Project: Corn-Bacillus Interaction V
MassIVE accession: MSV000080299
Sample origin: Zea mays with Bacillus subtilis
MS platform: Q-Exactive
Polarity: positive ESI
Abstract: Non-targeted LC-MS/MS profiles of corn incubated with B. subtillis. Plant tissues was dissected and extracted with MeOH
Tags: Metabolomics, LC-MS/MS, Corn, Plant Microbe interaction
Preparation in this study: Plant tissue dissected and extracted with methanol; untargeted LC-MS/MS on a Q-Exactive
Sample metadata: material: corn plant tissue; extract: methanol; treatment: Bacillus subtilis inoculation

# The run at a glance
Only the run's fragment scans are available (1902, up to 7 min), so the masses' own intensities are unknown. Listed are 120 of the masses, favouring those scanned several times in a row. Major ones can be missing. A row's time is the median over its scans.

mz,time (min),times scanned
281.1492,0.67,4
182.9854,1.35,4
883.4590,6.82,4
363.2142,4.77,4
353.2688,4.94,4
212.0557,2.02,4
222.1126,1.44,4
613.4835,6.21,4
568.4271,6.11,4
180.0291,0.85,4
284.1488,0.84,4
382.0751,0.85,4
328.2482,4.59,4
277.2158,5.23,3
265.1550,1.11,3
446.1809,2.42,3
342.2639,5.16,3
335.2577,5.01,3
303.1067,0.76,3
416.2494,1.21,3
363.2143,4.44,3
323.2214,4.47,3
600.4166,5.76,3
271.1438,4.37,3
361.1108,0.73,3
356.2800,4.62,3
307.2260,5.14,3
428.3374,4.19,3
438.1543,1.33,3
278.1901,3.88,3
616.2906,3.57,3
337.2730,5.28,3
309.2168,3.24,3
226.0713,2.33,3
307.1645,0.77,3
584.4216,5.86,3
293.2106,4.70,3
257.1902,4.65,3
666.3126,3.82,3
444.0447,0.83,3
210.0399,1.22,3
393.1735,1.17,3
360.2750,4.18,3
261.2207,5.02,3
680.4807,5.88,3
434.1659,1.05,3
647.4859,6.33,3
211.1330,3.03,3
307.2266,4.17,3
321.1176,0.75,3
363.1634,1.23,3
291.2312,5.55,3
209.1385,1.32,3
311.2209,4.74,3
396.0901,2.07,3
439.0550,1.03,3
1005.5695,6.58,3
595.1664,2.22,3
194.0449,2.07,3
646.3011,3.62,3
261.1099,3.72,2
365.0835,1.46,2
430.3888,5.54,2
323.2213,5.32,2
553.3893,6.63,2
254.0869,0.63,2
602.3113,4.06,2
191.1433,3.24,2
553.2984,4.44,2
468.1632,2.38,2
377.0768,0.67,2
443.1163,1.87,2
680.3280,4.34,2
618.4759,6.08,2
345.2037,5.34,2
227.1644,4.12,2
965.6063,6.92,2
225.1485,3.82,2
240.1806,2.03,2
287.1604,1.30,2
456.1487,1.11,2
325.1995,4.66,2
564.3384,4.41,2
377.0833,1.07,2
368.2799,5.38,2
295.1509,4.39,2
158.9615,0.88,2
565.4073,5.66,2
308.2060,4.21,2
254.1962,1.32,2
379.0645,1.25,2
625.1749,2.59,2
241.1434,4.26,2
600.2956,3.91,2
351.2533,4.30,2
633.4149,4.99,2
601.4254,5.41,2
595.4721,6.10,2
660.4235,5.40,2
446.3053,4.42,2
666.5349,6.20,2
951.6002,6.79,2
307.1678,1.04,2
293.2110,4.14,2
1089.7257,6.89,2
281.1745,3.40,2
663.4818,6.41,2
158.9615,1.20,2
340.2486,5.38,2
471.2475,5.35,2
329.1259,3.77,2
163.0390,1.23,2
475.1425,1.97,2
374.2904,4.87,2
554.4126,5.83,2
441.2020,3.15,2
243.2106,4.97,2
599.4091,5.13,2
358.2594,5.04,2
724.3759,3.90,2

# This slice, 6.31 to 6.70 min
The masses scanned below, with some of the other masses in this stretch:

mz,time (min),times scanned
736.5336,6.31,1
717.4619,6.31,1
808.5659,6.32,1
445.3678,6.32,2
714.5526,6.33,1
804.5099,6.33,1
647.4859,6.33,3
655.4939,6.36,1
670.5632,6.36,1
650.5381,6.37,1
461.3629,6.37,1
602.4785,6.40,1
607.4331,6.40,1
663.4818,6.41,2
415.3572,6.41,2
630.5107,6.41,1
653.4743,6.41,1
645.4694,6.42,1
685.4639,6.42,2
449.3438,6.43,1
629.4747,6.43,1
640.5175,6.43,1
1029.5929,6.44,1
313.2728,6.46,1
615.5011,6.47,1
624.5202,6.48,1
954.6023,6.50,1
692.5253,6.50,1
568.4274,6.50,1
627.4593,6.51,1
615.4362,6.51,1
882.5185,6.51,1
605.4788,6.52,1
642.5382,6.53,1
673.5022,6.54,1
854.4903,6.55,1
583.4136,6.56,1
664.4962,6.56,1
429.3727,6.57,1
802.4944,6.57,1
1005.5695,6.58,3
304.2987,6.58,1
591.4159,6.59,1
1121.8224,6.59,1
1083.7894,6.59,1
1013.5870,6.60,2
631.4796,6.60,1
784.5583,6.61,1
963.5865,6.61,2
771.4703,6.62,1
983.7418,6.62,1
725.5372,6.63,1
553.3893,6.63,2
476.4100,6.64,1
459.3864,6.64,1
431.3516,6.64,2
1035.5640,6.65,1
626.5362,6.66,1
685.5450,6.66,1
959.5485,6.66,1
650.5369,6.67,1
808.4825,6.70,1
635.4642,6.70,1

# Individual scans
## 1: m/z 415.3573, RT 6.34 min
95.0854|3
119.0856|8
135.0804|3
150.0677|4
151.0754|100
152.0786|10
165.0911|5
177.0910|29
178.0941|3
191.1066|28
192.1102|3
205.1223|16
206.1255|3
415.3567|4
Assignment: Best ion formula, uncertain: C28H47O2+. (p = 0.87).
Possible structures for C28H46O2 [M+H]+ (probability):
- CC(C)=CCCC(C)CCCC(C)CCCC1(C)CCc2cc(O)c(C)c(C)c2O1 0.28
- CC(C)=CCCC(C)CCCC(C)CCCC1(C)CCc2c(C)c(O)cc(C)c2O1 0.13
- none of these 0.59

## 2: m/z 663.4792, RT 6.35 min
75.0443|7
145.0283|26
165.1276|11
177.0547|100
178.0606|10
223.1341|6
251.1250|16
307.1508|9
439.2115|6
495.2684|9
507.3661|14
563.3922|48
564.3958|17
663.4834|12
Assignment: Ion C39H67O8+, likely [M+H]+ of C39H66O8; structure open. This scan alone may not settle the call. (p = 0.84).
Possible structures for C39H66O8 [M+H]+ (probability):
- COc1cc(C=CC(=O)OCCCCCCCCCCCCCCCCCCCCCCCCCC(=O)OCC(O)CO)ccc1O 0.37
- none of these 0.63

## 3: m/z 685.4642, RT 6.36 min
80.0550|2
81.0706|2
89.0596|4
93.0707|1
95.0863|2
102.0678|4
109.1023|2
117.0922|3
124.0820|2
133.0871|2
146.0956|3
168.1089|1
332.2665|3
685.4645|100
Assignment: Appears at about the same time as scan 2, and together they fit one molecule, C39H66O8, as [M+H]+ there and [M+Na]+ here. Without that clue: Small ions: 95.0863 C7H11+, 93.0707 C7H9+, 89.0596 C4H9O2+, 81.0706 C6H9+. Commonly read as 89.0596 (polyethylene glycol unit), though other structures fit.

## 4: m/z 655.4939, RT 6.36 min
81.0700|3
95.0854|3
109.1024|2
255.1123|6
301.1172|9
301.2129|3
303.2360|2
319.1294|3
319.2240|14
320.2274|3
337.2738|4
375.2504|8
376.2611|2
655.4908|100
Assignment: Ion C39H68NaO6+, likely [M+Na]+ of C39H68O6; structure open. This scan alone may not settle the call. (p = 0.74)

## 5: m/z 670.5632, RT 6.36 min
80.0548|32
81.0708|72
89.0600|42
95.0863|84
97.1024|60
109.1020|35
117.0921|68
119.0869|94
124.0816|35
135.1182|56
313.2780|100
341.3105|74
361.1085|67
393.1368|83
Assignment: Best ion formula, uncertain: C39H76NO7+. This scan alone may not settle the call.

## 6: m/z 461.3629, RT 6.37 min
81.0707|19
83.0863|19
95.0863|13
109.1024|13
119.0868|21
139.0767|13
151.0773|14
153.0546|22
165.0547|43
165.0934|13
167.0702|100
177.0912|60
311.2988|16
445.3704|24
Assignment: Best ion formula, uncertain: C29H49O4+. (p = 0.71).
Possible structures for C29H48O4 [M+H]+ (probability):
- COC1=C(OC)C(=O)C(CC=C(C)CCCC(C)CCCC(C)CCCC(C)C)=C(C)C1=O 0.18
- none of these 0.82

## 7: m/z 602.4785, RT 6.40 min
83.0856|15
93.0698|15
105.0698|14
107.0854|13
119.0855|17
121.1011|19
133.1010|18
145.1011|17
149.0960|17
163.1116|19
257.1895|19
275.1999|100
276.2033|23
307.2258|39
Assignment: Best ion formula, uncertain: C37H64NO5+. (p = 0.56)

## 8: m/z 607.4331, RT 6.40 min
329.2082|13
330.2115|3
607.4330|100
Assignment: Best ion formula, uncertain: C37H60NaO5+.

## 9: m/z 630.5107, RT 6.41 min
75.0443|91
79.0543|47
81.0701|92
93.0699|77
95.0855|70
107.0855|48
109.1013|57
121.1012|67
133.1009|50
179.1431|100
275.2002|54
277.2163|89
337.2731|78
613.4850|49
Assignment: Best ion formula, uncertain: C39H68NO5+. This ion alone may not settle the call. (p = 0.89)

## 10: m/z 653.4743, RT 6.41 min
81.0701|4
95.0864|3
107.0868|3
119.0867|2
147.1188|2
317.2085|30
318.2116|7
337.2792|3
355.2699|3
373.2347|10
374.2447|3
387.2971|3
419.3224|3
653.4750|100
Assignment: Ion C39H66NaO6+, likely [M+Na]+ of C39H66O6; structure open. (p = 0.74)

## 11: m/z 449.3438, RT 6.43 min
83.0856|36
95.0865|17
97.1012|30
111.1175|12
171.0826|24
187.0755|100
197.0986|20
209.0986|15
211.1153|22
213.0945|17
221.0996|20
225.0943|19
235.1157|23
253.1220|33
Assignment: Small ions: 111.1175 C8H15+, 97.1012 C7H13+, 95.0865 C7H11+, 83.0856 C6H11+.

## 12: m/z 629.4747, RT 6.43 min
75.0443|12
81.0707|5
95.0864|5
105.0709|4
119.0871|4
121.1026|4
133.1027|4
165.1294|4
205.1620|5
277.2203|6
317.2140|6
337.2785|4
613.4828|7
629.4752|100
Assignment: Ion formula C37H66NaO6+; adduct and structure open. This scan alone may not settle the call.

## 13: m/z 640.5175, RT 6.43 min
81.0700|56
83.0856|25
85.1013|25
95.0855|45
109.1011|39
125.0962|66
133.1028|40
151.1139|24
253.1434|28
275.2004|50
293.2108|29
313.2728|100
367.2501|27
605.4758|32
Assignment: Best ion formula, uncertain: C37H70NO7+.

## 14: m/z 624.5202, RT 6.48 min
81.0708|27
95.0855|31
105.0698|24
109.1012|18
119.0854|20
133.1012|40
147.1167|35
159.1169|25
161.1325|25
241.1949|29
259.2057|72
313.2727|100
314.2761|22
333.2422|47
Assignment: Best ion formula, uncertain: C37H70NO6+.

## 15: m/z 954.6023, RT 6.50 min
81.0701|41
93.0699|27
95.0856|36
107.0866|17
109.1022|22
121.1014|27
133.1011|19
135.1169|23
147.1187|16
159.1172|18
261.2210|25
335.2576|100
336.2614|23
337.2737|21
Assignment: Best ion formula, uncertain: C49H90NNaO13P+. This ion alone may not settle the call. (p = 0.74)

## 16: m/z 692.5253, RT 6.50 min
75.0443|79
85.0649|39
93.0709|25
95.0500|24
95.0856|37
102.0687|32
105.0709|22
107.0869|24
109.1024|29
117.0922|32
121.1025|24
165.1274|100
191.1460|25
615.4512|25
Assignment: Small ions: 105.0709 C8H9+, 95.0856 C7H11+, 95.0500 C6H7O+, 93.0709 C7H9+, 75.0443 C3H7O2+.

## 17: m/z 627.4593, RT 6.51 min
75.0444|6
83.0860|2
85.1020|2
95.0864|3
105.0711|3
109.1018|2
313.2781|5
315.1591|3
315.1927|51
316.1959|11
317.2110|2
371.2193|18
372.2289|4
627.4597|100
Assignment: Ion C37H64NaO6+, likely [M+Na]+ of C37H64O6; structure open. (p = 0.95)

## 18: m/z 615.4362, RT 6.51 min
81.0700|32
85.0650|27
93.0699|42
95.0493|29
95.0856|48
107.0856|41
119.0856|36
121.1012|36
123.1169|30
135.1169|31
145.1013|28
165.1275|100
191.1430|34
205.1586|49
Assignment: Tentative formulas, best first: C36H59N2O6+ 0.17. Small ions: 119.0856 C9H11+, 107.0856 C8H11+, 95.0856 C7H11+, 93.0699 C7H9+, 81.0700 C6H9+.

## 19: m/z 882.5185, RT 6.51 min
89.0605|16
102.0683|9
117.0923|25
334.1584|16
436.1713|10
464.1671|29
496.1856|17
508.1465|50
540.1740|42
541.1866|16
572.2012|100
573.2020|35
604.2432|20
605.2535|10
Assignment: Small ions: 89.0605 C4H9O2+. Commonly read as 89.0605 (polyethylene glycol unit), though other structures fit.

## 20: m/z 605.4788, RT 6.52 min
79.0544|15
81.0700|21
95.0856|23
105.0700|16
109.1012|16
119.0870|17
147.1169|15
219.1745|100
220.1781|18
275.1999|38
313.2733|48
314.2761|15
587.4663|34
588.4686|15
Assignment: Elutes with scan 17, and the two masses fit one molecule, C37H64O6, as [M+Na]+ there and [M+H]+ here. The ion is then C37H65O6+.

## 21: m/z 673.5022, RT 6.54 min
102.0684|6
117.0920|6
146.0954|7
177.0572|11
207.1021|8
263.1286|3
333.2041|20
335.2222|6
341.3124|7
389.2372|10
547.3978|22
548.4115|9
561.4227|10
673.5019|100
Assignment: Small ions: 117.0920 C6H13O2+.

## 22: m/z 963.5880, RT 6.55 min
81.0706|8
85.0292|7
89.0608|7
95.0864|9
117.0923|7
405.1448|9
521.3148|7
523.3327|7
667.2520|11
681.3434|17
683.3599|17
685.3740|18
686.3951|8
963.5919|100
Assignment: Small ions: 95.0864 C7H11+, 85.0292 C4H5O2+, 81.0706 C6H9+.

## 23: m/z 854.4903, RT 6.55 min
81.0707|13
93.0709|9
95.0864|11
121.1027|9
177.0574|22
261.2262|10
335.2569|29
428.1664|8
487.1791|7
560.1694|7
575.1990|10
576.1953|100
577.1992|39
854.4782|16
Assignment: Small ions: 95.0864 C7H11+, 81.0707 C6H9+.

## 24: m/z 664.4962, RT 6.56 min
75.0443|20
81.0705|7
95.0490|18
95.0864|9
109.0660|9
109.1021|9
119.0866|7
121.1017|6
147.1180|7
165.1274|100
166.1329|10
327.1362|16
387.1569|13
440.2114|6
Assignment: Small ions: 109.1021 C8H13+, 95.0864 C7H11+, 81.0705 C6H9+, 75.0443 C3H7O2+.

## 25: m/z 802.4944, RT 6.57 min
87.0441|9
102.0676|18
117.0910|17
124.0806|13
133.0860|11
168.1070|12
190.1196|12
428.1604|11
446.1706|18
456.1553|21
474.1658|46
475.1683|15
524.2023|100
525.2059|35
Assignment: Small ions: 87.0441 C4H7O2+.

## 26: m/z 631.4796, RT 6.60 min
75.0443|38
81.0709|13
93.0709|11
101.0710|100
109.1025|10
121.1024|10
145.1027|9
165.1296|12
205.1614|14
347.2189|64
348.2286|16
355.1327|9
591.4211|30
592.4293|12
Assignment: Tentative formulas, best first: C34H68N2O6P+ 0.15. Small ions: 101.0710 C4H9N2O+, 93.0709 C7H9+, 81.0709 C6H9+, 75.0443 C3H7O2+.

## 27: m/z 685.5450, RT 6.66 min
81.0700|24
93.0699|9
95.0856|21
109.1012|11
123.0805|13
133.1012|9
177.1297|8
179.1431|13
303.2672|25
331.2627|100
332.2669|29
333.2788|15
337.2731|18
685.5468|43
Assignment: Small ions: 109.1012 C8H13+, 95.0856 C7H11+, 93.0699 C7H9+, 81.0700 C6H9+.

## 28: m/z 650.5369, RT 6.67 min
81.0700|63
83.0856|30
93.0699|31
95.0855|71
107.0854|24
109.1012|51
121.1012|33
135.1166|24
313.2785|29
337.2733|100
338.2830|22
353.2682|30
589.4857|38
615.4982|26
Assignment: Best ion formula, uncertain: C39H72NO6+. This ion alone may not settle the call. (p = 0.75)

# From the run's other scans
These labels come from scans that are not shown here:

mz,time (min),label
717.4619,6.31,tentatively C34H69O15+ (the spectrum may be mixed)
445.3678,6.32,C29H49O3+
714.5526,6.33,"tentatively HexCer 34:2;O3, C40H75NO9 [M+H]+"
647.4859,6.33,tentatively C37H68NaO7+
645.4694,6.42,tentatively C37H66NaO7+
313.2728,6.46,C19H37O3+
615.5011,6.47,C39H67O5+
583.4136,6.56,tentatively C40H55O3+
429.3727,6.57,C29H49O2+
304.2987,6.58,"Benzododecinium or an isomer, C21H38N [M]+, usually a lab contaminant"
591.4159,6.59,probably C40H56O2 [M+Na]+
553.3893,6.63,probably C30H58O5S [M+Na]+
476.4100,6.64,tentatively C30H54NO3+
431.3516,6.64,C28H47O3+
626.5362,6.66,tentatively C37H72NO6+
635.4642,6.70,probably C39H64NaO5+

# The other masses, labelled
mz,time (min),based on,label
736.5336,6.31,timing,probably [M+Na]+ of the molecule that gives 714.5526 (tentatively HexCer 34:2;O3)
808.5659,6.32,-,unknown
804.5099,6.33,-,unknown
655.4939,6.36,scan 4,probably C39H68O6 [M+Na]+
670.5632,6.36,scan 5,tentatively C39H76NO7+
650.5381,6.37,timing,probably [M+NH4]+ of the molecule that gives 655.4939 (C39H68O6)
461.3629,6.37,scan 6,tentatively C29H49O4+
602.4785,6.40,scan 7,tentatively C37H64NO5+
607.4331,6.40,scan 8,tentatively C37H60NaO5+
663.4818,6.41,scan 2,probably C39H66O8 [M+H]+
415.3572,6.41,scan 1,tentatively C28H47O2+
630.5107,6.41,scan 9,tentatively C39H68NO5+
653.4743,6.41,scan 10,probably C39H66O6 [M+Na]+
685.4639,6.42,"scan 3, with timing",probably [M+Na]+ of the molecule that gives 663.4818 (C39H66O8)
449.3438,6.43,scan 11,unknown
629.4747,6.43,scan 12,probably C37H66NaO6+
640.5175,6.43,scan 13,tentatively C37H70NO7+
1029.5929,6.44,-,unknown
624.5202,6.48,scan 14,tentatively C37H70NO6+
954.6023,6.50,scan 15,tentatively C49H90NNaO13P+
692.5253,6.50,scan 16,unknown
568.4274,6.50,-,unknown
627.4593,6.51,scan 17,probably C37H64O6 [M+Na]+
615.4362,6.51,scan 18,unknown
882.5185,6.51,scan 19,unknown
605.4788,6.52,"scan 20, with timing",probably [M+H]+ of the molecule that gives 627.4593 (C37H64O6)
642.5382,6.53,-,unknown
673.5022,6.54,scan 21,unknown
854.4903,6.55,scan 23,unknown
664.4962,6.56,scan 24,unknown
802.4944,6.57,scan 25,unknown
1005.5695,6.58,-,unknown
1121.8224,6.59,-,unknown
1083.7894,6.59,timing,probably [2M+Na]+ of the molecule that gives 553.3893 (C30H58O5S)
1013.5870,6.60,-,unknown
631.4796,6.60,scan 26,unknown
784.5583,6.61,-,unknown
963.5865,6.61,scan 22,unknown
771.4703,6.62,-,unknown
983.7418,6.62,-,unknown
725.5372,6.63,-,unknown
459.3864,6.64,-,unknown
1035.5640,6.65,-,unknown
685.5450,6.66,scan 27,unknown
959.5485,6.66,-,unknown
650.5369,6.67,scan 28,tentatively C39H72NO6+
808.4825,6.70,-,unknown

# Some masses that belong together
- At 6.33 min, 2 masses probably come from one molecule, tentatively HexCer 34:2;O3 (C40H75NO9): 714.5526 [M+H]+ and 736.5336 [M+Na]+.
- At 6.36 min, 2 masses probably come from one molecule, C39H68O6: 655.4939 [M+Na]+ and 650.5381 [M+NH4]+.
- At 6.41 min, 2 masses probably come from one molecule, C39H66O8: 663.4818 [M+H]+ and 685.4639 [M+Na]+.
- At 6.51 min, 2 masses probably come from one molecule, C37H64O6: 627.4593 [M+Na]+ and 605.4788 [M+H]+.
- At 6.63 min, 2 masses probably come from one molecule, C30H58O5S: 553.3893 [M+Na]+ and 1083.7894 [2M+Na]+.